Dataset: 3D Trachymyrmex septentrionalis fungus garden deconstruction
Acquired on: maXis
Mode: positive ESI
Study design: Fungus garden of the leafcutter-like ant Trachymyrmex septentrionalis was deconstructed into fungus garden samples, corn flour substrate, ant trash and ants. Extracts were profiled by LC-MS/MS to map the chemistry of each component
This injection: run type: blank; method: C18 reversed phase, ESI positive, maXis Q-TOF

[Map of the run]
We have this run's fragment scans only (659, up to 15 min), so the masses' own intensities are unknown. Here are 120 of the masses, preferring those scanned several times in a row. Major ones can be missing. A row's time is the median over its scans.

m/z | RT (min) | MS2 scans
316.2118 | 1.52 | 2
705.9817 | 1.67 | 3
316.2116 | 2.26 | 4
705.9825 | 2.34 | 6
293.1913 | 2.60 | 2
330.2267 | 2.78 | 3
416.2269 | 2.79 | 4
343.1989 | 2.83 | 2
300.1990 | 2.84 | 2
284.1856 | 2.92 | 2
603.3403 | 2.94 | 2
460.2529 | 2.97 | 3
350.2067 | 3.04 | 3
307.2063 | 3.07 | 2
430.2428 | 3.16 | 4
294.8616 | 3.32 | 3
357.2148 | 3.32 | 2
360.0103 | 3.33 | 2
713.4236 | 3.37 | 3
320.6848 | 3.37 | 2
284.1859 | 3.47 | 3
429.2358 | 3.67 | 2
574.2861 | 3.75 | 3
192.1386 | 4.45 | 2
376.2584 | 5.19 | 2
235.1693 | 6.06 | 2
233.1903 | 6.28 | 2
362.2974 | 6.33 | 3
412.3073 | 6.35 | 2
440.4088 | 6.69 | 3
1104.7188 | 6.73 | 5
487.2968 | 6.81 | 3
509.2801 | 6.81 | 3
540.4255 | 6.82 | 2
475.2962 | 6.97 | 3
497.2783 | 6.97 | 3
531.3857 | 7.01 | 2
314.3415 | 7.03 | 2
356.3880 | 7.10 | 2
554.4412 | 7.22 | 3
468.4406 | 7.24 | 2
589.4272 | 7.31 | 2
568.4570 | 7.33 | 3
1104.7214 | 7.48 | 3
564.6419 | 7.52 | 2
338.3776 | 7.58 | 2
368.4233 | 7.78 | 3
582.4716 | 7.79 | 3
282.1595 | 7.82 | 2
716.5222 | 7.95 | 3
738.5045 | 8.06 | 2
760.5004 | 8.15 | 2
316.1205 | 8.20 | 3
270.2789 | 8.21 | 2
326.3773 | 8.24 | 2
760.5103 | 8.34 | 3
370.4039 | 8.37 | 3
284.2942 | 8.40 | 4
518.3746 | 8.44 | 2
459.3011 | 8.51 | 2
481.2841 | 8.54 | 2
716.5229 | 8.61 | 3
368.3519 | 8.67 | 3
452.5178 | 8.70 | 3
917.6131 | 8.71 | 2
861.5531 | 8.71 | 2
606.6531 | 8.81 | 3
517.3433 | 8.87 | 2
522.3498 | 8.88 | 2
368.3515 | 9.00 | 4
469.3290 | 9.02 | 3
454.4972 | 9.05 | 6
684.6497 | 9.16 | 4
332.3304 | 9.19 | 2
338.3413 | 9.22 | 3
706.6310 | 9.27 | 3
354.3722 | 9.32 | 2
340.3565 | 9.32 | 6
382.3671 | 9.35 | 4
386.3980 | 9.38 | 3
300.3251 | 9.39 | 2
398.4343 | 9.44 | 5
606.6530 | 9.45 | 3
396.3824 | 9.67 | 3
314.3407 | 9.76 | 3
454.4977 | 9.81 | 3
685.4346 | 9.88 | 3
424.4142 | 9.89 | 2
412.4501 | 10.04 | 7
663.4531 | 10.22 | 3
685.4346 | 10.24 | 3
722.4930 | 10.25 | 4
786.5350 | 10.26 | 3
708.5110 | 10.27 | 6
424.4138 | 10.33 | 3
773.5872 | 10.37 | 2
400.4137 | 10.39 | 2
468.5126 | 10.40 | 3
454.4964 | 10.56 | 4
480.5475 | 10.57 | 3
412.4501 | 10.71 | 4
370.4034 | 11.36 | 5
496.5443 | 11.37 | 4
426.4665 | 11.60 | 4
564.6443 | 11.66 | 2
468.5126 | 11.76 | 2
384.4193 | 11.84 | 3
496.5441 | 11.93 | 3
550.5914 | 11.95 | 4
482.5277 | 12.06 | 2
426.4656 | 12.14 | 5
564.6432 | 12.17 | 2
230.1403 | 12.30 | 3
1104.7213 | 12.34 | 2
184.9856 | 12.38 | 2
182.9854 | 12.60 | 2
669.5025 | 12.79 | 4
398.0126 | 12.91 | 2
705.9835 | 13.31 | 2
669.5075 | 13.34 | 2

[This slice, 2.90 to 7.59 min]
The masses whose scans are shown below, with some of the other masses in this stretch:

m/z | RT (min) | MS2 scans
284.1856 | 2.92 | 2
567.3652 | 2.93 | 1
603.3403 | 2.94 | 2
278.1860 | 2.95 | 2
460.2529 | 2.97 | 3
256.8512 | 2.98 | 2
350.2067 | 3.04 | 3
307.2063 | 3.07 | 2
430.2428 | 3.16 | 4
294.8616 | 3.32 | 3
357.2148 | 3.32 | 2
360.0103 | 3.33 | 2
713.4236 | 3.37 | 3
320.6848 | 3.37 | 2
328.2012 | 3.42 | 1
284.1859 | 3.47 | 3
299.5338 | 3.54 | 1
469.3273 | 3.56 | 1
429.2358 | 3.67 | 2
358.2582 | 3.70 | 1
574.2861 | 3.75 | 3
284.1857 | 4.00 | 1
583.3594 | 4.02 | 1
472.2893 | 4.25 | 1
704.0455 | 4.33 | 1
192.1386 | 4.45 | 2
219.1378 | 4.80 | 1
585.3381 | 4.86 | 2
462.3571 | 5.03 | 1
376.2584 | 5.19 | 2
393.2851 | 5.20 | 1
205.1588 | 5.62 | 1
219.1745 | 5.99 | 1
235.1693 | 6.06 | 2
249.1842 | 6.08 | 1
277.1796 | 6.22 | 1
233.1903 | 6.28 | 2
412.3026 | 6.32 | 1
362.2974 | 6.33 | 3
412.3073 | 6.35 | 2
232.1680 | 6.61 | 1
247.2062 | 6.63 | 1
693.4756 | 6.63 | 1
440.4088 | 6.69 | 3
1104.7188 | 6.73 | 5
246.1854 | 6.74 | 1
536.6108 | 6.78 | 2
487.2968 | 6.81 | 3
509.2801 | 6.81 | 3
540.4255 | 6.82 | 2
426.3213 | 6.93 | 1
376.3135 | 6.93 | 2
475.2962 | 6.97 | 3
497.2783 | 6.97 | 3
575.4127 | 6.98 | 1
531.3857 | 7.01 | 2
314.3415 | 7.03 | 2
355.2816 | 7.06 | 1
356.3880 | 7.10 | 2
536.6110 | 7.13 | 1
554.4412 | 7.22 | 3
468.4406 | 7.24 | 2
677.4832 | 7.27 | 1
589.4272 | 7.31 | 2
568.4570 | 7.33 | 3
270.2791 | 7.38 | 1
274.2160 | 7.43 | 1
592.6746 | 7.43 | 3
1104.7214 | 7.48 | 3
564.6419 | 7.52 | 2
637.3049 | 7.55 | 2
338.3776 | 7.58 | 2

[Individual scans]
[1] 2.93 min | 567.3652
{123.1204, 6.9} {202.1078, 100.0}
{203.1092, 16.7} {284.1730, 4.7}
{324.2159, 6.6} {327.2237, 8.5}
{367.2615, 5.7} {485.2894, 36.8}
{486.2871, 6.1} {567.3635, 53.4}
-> Ion C30H51N2O8+, likely [M+H]+ of C30H50N2O8; structure open. Estimated probability 0.85.
Peak formulas, by exact mass:
202.1078 = C9H16NO4+
284.1730 = C11H26NO7+
367.2615 = C20H35N2O4+
486.2871 = C28H40NO6+
567.3635 = C30H51N2O8+ precursor

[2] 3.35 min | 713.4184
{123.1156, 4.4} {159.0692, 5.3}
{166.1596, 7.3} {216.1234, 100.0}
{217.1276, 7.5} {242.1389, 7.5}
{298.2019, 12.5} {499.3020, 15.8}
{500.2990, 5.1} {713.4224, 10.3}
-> Ion formula probably C36H61N2O12+. Estimated probability 0.67.
Peak formulas, by exact mass:
166.1596 = C11H20N+
216.1234 = C10H18NO4+
242.1389 = C12H20NO4+
298.2019 = C16H28NO4+
499.3020 = C25H43N2O8+
713.4224 = C36H61N2O12+ precursor

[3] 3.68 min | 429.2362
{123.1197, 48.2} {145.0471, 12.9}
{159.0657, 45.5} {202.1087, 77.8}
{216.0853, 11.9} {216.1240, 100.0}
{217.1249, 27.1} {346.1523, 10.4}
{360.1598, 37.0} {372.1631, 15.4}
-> Unknown.

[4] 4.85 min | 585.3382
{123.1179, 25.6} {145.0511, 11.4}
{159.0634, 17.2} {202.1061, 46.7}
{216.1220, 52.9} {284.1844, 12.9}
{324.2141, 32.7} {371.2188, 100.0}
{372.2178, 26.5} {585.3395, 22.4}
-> Small ions: 123.1179 C9H15+.

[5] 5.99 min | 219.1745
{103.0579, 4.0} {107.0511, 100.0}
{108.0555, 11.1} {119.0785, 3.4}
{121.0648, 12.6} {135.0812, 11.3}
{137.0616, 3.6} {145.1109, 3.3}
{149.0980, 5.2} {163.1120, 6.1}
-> Ion formula probably C15H23O+. This spectrum alone may not be enough to confirm it. Much of the strong signal is not assigned to this ion.

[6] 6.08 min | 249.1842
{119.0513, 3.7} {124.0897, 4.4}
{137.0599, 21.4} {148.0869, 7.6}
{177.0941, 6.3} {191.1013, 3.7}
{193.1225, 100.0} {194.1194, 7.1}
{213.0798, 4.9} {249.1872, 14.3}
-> Ion C16H25O2+, likely [M+H]+ of C16H24O2; structure open. A better scan would help confirm this. Estimated probability 0.78.
Structure candidates for C16H24O2 [M+H]+, most likely first:
3',5'-Bis(tert-butyl)-4'-hydroxyacetophenone, CC(=O)c1cc(C(C)(C)C)c(O)c(C(C)(C)C)c1 (0.11)
other (0.89)
Peak formulas, by exact mass:
137.0599 = C8H9O2+
193.1225 = C12H17O2+
249.1872 = C16H25O2+ precursor

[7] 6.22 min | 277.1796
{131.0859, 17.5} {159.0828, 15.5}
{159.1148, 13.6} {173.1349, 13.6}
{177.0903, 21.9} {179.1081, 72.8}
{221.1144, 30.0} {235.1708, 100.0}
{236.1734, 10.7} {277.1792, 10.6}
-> Ion C17H25O3+, likely [M+H]+ of C17H24O3; structure open. Estimated probability 0.81.
Peak formulas, by exact mass:
131.0859 = C10H11+
179.1081 = C11H15O2+
235.1708 = C15H23O2+
277.1792 = C17H25O3+ precursor

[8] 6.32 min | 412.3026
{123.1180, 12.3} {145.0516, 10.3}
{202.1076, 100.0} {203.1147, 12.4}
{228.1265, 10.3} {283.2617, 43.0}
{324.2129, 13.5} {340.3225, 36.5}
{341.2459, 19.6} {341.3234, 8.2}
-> Neutral losses: C5H7NO3 to 283.2617. Small ions: 123.1180 C9H15+.

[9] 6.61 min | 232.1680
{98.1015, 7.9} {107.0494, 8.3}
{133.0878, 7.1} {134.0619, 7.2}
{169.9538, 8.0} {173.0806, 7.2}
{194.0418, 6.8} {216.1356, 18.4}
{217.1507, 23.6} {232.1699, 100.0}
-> Composition C15H22NO+; not identified further. A better scan would help confirm this.

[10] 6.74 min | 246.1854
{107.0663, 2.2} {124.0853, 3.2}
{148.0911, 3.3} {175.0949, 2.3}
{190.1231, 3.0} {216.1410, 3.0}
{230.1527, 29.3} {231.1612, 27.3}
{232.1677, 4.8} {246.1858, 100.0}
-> Composition C16H24NO+; not identified further. A better scan would help confirm this.

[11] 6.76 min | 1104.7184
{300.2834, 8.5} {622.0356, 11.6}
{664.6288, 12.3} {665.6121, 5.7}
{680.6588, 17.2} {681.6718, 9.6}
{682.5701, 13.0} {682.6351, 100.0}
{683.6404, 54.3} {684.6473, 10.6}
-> Ion C54H107NO19P+, likely [M+H]+ of C54H106NO19P; structure open. A better scan would help confirm this. Estimated probability 0.70.
Structure candidates for C54H106NO19P [M+H]+, most likely first:
MIPC-D (C24), CCCCCCCCCCCCCCCCCCCCCC(O)C(O)C(=O)NC(COP(=O)(O)OC1C(O)C(O)C(O)C(O)C1OC1OC(CO)C(O)C(O)C1O)C(O)C(O)CCCCCCCCCCCCCC (0.19)
other (0.81)
Peak formulas, by exact mass:
664.6288 = C42H82NO4+
665.6121 = C42H81O5+
680.6588 = C43H86NO4+
682.6351 = C42H84NO5+
684.6473 = C42H87NO3P+

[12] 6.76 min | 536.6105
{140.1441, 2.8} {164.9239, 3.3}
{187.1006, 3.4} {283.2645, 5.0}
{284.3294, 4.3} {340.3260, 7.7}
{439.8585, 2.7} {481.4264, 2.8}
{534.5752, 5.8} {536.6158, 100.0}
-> Ion formula probably C37H78N+. A better scan would help confirm this.

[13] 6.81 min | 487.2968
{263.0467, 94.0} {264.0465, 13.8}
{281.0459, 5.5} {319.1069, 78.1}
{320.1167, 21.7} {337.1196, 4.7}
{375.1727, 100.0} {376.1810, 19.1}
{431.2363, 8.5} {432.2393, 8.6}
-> Tentatively CC(C)(C)c1cc2c(c(C(C)(C)C)c1)OP(=O)(O)Oc1c(cc(C(C)(C)C)cc1C(C)(C)C)C2 (C29H43O4P, [M+H]+). Estimated probability 0.57.
Structure candidates for C29H43O4P [M+H]+, most likely first:
CC(C)(C)c1cc2c(c(C(C)(C)C)c1)OP(=O)(O)Oc1c(cc(C(C)(C)C)cc1C(C)(C)C)C2 (0.57)
other (0.43)
Peak formulas, by exact mass:
263.0467 = C13H12O4P+
320.1167 = C17H21O4P+•
375.1727 = C21H28O4P+
376.1810 = C21H29O4P+•
431.2363 = C25H36O4P+

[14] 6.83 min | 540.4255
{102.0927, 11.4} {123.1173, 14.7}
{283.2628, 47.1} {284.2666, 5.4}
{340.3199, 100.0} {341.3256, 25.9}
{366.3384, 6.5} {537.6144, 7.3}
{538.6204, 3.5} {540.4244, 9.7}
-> Ion C31H58NO6+, likely [M+H]+ of C31H57NO6; structure open. Estimated probability 0.81. Class: Fatty Acyls.
Structure candidates for C31H57NO6 [M+H]+, most likely first:
CCCCCCCCCCCCCCCC(=O)OCCN1C(C)(C)CC(OC(=O)CCC(=O)O)CC1(C)C (in silico) (0.23)
other (0.77)
Peak formulas, by exact mass:
102.0927 = C5H12NO+
123.1173 = C9H15+
283.2628 = C18H35O2+
340.3199 = C21H42NO2+
366.3384 = C23H44NO2+
540.4244 = C31H58NO6+ precursor

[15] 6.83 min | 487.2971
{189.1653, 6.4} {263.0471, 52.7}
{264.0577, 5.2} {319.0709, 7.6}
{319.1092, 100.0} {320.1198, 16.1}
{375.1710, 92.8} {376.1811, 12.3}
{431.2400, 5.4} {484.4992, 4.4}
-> Tentatively CC(C)(C)c1cc2c(c(C(C)(C)C)c1)OP(=O)(O)Oc1c(cc(C(C)(C)C)cc1C(C)(C)C)C2 (C29H43O4P, [M+H]+). Estimated probability 0.57. Class: Organic phosphoric acids and derivatives.
Structure candidates for C29H43O4P [M+H]+, most likely first:
CC(C)(C)c1cc2c(c(C(C)(C)C)c1)OP(=O)(O)Oc1c(cc(C(C)(C)C)cc1C(C)(C)C)C2 (0.57)
other (0.43)
Peak formulas, by exact mass:
189.1653 = C14H21+
263.0471 = C13H12O4P+
319.1092 = C17H20O4P+
320.1198 = C17H21O4P+•
375.1710 = C21H28O4P+
376.1811 = C21H29O4P+•

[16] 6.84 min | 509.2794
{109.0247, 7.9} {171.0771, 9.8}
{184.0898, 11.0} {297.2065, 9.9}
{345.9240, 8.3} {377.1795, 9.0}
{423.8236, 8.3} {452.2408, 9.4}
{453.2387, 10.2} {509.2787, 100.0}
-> Appears at about the same time as scan 13, and the two masses fit one molecule, C29H43O4P, as [M+H]+ there and [M+Na]+ here. That would make the ion C29H43NaO4P+.

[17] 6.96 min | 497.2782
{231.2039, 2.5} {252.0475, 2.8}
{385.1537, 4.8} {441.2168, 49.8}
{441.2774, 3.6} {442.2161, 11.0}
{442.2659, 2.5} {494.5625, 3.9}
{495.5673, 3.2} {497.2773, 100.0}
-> Tentatively Cc1c(C)c(S(=O)(=O)NC(N)=NCCCC(N)C(=O)OC(C)(C)C)c(C)c2c1OC(C)(C)CC2 (C24H40N4O5S, [M+H]+). A better scan would help confirm this. Estimated probability 0.52.
Structure candidates for C24H40N4O5S [M+H]+, most likely first:
Cc1c(C)c(S(=O)(=O)NC(N)=NCCCC(N)C(=O)OC(C)(C)C)c(C)c2c1OC(C)(C)CC2 (0.52)
other (0.48)
Peak formulas, by exact mass:
385.1537 = C16H25N4O5S+
441.2168 = C20H33N4O5S+
441.2774 = C23H41N2O4S+
442.2659 = C23H40NO5S+
497.2773 = C24H41N4O5S+ precursor

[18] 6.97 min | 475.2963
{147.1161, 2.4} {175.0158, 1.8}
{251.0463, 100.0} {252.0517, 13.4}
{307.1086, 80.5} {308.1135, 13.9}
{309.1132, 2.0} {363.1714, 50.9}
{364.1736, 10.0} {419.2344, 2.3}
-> Ion C28H44O4P+, likely [M+H]+ of C28H43O4P; structure open. Estimated probability 0.90. Class: Organic phosphoric acids and derivatives.
Peak formulas, by exact mass:
251.0463 = C12H12O4P+
307.1086 = C16H20O4P+
363.1714 = C20H28O4P+

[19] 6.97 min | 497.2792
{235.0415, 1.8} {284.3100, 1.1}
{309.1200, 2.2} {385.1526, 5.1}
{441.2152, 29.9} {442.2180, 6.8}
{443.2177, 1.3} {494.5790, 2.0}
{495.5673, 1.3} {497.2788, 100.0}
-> Appears at about the same time as scan 18, and the two masses fit one molecule, C28H43O4P, as [M+H]+ there and [M+Na]+ here. Going by this scan only: Tentatively Cc1c(C)c(S(=O)(=O)NC(N)=NCCCC(N)C(=O)OC(C)(C)C)c(C)c2c1OC(C)(C)CC2 (C24H40N4O5S, [M+H]+). A better scan would help confirm this. Estimated probability 0.52.
Structure candidates for C24H40N4O5S [M+H]+, most likely first:
Cc1c(C)c(S(=O)(=O)NC(N)=NCCCC(N)C(=O)OC(C)(C)C)c(C)c2c1OC(C)(C)CC2 (0.52)
other (0.48)
Peak formulas, by exact mass:
309.1200 = C13H17N4O5+
441.2152 = C20H33N4O5S+
497.2788 = C24H41N4O5S+ precursor

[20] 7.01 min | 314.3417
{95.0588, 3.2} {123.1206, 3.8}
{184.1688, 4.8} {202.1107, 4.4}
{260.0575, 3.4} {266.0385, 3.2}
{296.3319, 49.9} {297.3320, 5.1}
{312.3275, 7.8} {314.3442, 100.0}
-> Ion formula probably C20H44NO+. Estimated probability 0.86.
Structure candidates for C20H43NO [M+H]+, most likely first:
Paecilaminol, CCC(C)CC(C)CCCCCCCCCCC(O)C(C)N (0.12)
other (0.88)
Peak formulas, by exact mass:
296.3319 = C20H42N+
314.3442 = C20H44NO+ precursor

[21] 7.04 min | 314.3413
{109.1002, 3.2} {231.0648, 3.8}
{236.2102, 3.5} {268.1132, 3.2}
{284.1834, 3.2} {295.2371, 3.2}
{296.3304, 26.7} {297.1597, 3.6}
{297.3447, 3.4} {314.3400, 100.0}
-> Ranked ion formulas (unconfirmed): C20H44NO+, score 0.51. Top candidate: [M+H]+ of C20H43NO.

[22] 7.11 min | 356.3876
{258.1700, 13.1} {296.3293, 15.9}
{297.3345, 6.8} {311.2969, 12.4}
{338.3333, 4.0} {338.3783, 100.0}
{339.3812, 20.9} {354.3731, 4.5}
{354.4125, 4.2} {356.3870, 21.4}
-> Ion C23H50NO+, likely [M+H]+ of C23H49NO; structure open. A better scan would help confirm this. Estimated probability 0.79.
Structure candidates for C23H49NO [M+H]+, most likely first:
1-(icosylamino)propan-2-ol, CCCCCCCCCCCCCCCCCCCCNCC(C)O (0.12)
1-aminotricosan-2-ol, CCCCCCCCCCCCCCCCCCCCCC(O)CN (0.03)
other (0.85)
Peak formulas, by exact mass:
338.3783 = C23H48N+
356.3870 = C23H50NO+ precursor

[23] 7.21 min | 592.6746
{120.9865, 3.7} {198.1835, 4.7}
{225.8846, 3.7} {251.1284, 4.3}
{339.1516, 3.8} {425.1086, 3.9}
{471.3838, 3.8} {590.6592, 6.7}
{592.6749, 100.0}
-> Ion formula probably C41H86N+.

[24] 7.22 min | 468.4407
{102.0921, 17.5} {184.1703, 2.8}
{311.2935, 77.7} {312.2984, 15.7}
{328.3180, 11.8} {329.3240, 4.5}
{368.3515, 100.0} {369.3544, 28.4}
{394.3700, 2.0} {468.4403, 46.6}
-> Tentatively CCCCCCCCCCCCCCCCCC(=O)OCCN1C(C)(C)CC(O)CC1(C)C or a related isomer (C29H57NO3, [M+H]+). Estimated probability 0.62. Class: Fatty Acyls.
Peak formulas, by exact mass:
102.0921 = C5H12NO+
311.2935 = C20H39O2+
368.3515 = C23H46NO2+
468.4403 = C29H58NO3+ precursor

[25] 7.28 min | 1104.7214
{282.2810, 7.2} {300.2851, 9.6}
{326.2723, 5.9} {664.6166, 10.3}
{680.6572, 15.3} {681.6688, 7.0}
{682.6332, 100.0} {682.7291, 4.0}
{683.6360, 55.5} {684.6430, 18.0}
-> Tentatively MIPC-D (C24), CCCCCCCCCCCCCCCCCCCCCC(O)C(O)C(=O)NC(COP(=O)(O)OC1C(O)C(O)C(O)C(O)C1OC1OC(CO)C(O)C(O)C1O)C(O)C(O)CCCCCCCCCCCCCC or a related isomer (C54H106NO19P, [M+H]+). Estimated probability 0.52.
Structure candidates for C54H106NO19P [M+H]+, most likely first:
MIPC-D (C24), CCCCCCCCCCCCCCCCCCCCCC(O)C(O)C(=O)NC(COP(=O)(O)OC1C(O)C(O)C(O)C(O)C1OC1OC(CO)C(O)C(O)C1O)C(O)C(O)CCCCCCCCCCCCCC (0.16)
other (0.84)
Peak formulas, by exact mass:
282.2810 = C18H36NO+
326.2723 = C19H36NO3+
680.6572 = C43H86NO4+
684.6430 = C42H87NO3P+

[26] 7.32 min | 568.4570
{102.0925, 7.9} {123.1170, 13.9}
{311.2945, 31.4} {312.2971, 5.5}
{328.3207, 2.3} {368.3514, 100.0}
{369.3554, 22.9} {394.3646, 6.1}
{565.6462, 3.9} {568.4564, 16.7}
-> Ion C33H62NO6+, likely [M+H]+ of C33H61NO6; structure open. Estimated probability 0.85.
Structure candidates for C33H61NO6 [M+H]+, most likely first:
CCCCCCCCCCCCCCCCCC(=O)OCCN1C(C)(C)CC(OC(=O)CCC(=O)O)CC1(C)C (in silico) (0.21)
other (0.79)
Peak formulas, by exact mass:
102.0925 = C5H12NO+
123.1170 = C9H15+
311.2945 = C20H39O2+
368.3514 = C23H46NO2+
568.4564 = C33H62NO6+ precursor

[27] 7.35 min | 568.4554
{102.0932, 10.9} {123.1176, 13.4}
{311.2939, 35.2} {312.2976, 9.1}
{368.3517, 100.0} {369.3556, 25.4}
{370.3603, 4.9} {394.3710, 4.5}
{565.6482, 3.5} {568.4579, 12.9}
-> Ion C33H62NO6+, likely [M+H]+ of C33H61NO6; structure open. Estimated probability 0.85.
Structure candidates for C33H61NO6 [M+H]+, most likely first:
CCCCCCCCCCCCCCCCCC(=O)OCCN1C(C)(C)CC(OC(=O)CCC(=O)O)CC1(C)C (in silico) (0.21)
other (0.79)
Peak formulas, by exact mass:
123.1176 = C9H15+
311.2939 = C20H39O2+
368.3517 = C23H46NO2+
394.3710 = C25H48NO2+
568.4579 = C33H62NO6+ precursor

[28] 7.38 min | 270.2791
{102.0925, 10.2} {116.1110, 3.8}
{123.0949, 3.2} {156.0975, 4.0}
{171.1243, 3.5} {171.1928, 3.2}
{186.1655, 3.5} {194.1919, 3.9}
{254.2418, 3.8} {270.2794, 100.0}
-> Ion C17H36NO+, likely [M+H]+ of C17H35NO; structure open.

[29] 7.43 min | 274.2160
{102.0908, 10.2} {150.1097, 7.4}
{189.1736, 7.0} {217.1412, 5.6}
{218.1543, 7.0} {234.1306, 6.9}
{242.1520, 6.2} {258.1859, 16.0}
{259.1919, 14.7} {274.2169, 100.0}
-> Ion formula probably C18H28NO+.

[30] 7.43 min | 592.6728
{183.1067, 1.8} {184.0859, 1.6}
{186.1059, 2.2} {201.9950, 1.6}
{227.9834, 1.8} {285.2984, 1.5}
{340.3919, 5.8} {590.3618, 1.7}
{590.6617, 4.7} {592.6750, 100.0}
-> Ion formula probably C41H86N+.

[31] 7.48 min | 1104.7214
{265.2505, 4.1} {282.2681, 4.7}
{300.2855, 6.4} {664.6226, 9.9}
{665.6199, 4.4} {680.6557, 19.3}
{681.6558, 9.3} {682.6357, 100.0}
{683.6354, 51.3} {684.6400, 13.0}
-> Tentatively MIPC-D (C24), CCCCCCCCCCCCCCCCCCCCCC(O)C(O)C(=O)NC(COP(=O)(O)OC1C(O)C(O)C(O)C(O)C1OC1OC(CO)C(O)C(O)C1O)C(O)C(O)CCCCCCCCCCCCCC or a related isomer (C54H106NO19P, [M+H]+). Estimated probability 0.52.
Structure candidates for C54H106NO19P [M+H]+, most likely first:
MIPC-D (C24), CCCCCCCCCCCCCCCCCCCCCC(O)C(O)C(=O)NC(COP(=O)(O)OC1C(O)C(O)C(O)C(O)C1OC1OC(CO)C(O)C(O)C1O)C(O)C(O)CCCCCCCCCCCCCC (0.17)
other (0.83)
Peak formulas, by exact mass:
680.6557 = C43H86NO4+
682.6357 = C42H84NO5+

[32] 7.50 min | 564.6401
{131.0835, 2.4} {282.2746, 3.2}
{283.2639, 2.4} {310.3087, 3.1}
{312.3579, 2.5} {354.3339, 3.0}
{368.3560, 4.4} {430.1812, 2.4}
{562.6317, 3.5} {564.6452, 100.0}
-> Ion formula probably C39H82N+. A better scan would help confirm this.

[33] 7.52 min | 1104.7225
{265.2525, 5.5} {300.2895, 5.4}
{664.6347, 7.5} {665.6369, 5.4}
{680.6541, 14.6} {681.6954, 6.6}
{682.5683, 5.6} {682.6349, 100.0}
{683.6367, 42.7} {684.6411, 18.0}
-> Tentatively MIPC-D (C24), CCCCCCCCCCCCCCCCCCCCCC(O)C(O)C(=O)NC(COP(=O)(O)OC1C(O)C(O)C(O)C(O)C1OC1OC(CO)C(O)C(O)C1O)C(O)C(O)CCCCCCCCCCCCCC or a related isomer (C54H106NO19P, [M+H]+). Estimated probability 0.52.
Structure candidates for C54H106NO19P [M+H]+, most likely first:
MIPC-D (C24), CCCCCCCCCCCCCCCCCCCCCC(O)C(O)C(=O)NC(COP(=O)(O)OC1C(O)C(O)C(O)C(O)C1OC1OC(CO)C(O)C(O)C1O)C(O)C(O)CCCCCCCCCCCCCC (0.16)
other (0.84)
Peak formulas, by exact mass:
265.2525 = C18H33O+
300.2895 = C18H38NO2+
681.6954 = C48H89O+
682.6349 = C42H84NO5+

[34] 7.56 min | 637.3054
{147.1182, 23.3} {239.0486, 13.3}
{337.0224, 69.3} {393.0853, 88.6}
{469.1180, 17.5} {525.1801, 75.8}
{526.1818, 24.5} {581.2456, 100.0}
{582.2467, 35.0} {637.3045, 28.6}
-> Ion formula probably C33H51O8P2+. Estimated probability 0.58.
Structure candidates for C33H50O8P2 [M+H]+, most likely first:
CC(C)(C)c1ccc(OP2(=O)OCC3(CO2)COP(=O)(Oc2ccc(C(C)(C)C)cc2C(C)(C)C)OC3)c(C(C)(C)C)c1 (0.47)
other (0.53)
Peak formulas, by exact mass:
147.1182 = C11H15+
393.0853 = C15H23O8P2+
469.1180 = C21H27O8P2+
525.1801 = C25H35O8P2+
581.2456 = C29H43O8P2+
637.3045 = C33H51O8P2+ precursor

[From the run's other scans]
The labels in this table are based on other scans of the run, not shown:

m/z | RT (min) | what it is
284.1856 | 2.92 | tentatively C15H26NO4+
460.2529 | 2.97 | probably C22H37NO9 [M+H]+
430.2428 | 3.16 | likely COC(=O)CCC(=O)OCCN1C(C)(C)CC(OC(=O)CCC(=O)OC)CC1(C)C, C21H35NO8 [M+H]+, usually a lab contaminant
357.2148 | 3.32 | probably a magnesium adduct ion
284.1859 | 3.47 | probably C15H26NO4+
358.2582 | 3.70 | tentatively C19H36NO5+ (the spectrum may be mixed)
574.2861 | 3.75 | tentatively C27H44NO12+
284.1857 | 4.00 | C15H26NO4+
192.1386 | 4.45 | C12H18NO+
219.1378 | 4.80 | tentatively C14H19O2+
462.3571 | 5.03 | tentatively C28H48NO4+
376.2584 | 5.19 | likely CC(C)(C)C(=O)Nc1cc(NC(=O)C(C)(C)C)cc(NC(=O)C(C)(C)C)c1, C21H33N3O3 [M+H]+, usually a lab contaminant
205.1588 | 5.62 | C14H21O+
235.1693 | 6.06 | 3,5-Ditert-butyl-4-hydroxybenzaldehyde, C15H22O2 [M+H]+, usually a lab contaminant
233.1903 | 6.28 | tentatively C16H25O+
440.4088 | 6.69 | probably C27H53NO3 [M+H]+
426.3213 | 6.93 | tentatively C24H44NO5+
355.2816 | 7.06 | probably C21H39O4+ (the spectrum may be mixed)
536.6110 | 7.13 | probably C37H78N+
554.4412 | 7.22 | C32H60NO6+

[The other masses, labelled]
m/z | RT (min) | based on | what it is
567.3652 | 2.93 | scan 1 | probably C30H50N2O8 [M+H]+
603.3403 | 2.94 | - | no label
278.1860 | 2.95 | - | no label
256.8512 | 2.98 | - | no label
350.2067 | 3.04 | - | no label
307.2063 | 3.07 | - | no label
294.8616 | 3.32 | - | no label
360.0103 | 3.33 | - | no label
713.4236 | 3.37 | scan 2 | tentatively C36H61N2O12+
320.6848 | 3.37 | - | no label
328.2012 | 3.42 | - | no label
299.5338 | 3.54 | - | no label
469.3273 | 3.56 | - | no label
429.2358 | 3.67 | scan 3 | no label
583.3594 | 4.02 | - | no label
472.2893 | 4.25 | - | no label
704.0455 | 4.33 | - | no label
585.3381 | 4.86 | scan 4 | no label
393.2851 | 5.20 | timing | probably [M+NH4]+ of the molecule that gives 376.2584 (C21H33N3O3), usually a lab contaminant
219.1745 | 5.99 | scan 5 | tentatively C15H23O+ (the spectrum may be mixed)
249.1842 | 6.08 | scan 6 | probably C16H24O2 [M+H]+
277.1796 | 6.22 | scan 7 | probably C17H24O3 [M+H]+
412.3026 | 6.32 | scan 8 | no label
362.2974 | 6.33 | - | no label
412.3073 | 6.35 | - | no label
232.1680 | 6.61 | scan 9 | probably C15H22NO+
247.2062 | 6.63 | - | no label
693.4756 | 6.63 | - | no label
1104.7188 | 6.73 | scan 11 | probably C54H106NO19P [M+H]+
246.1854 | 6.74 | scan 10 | probably C16H24NO+
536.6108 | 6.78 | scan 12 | tentatively C37H78N+
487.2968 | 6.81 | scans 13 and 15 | tentatively CC(C)(C)c1cc2c(c(C(C)(C)C)c1)OP(=O)(O)Oc1c(cc(C(C)(C)C)cc1C(C)(C)C)C2, C29H43O4P [M+H]+, usually a lab contaminant
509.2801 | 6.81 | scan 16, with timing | probably [M+Na]+ of the molecule that gives 487.2968 (C29H43O4P), usually a lab contaminant
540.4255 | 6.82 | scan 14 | probably C31H57NO6 [M+H]+
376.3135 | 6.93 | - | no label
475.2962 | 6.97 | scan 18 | probably C28H43O4P [M+H]+
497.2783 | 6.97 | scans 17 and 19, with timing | tentatively Cc1c(C)c(S(=O)(=O)NC(N)=NCCCC(N)C(=O)OC(C)(C)C)c(C)c2c1OC(C)(C)CC2, C24H40N4O5S [M+H]+, though it may just be [M+Na]+ of the molecule that gives 475.2962 (C28H43O4P)
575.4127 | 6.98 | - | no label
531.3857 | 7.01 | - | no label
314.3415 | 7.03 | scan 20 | tentatively C20H44NO+
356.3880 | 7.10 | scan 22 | probably C23H49NO [M+H]+
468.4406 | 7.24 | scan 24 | tentatively CCCCCCCCCCCCCCCCCC(=O)OCCN1C(C)(C)CC(O)CC1(C)C or an isomer, C29H57NO3 [M+H]+, usually a lab contaminant
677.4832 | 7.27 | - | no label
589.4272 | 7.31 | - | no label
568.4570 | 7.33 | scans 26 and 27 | probably C33H61NO6 [M+H]+
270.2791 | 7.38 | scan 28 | probably C17H35NO [M+H]+
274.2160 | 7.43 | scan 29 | tentatively C18H28NO+
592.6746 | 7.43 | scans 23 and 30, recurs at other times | tentatively C41H86N+ (perhaps background, or a peak's tail)
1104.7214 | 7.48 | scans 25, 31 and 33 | tentatively MIPC-D (C24) or an isomer, C54H106NO19P [M+H]+
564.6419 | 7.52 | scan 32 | tentatively C39H82N+
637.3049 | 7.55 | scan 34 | tentatively C33H51O8P2+
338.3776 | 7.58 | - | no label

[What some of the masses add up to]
- At 5.19 min, 2 masses probably come from one molecule, likely CC(C)(C)C(=O)Nc1cc(NC(=O)C(C)(C)C)cc(NC(=O)C(C)(C)C)c1 (C21H33N3O3), usually a lab contaminant: 376.2584 [M+H]+ and 393.2851 [M+NH4]+.
- At 6.81 min, 2 masses probably come from one molecule, tentatively CC(C)(C)c1cc2c(c(C(C)(C)C)c1)OP(=O)(O)Oc1c(cc(C(C)(C)C)cc1C(C)(C)C)C2 (C29H43O4P), usually a lab contaminant: 487.2968 [M+H]+ and 509.2801 [M+Na]+.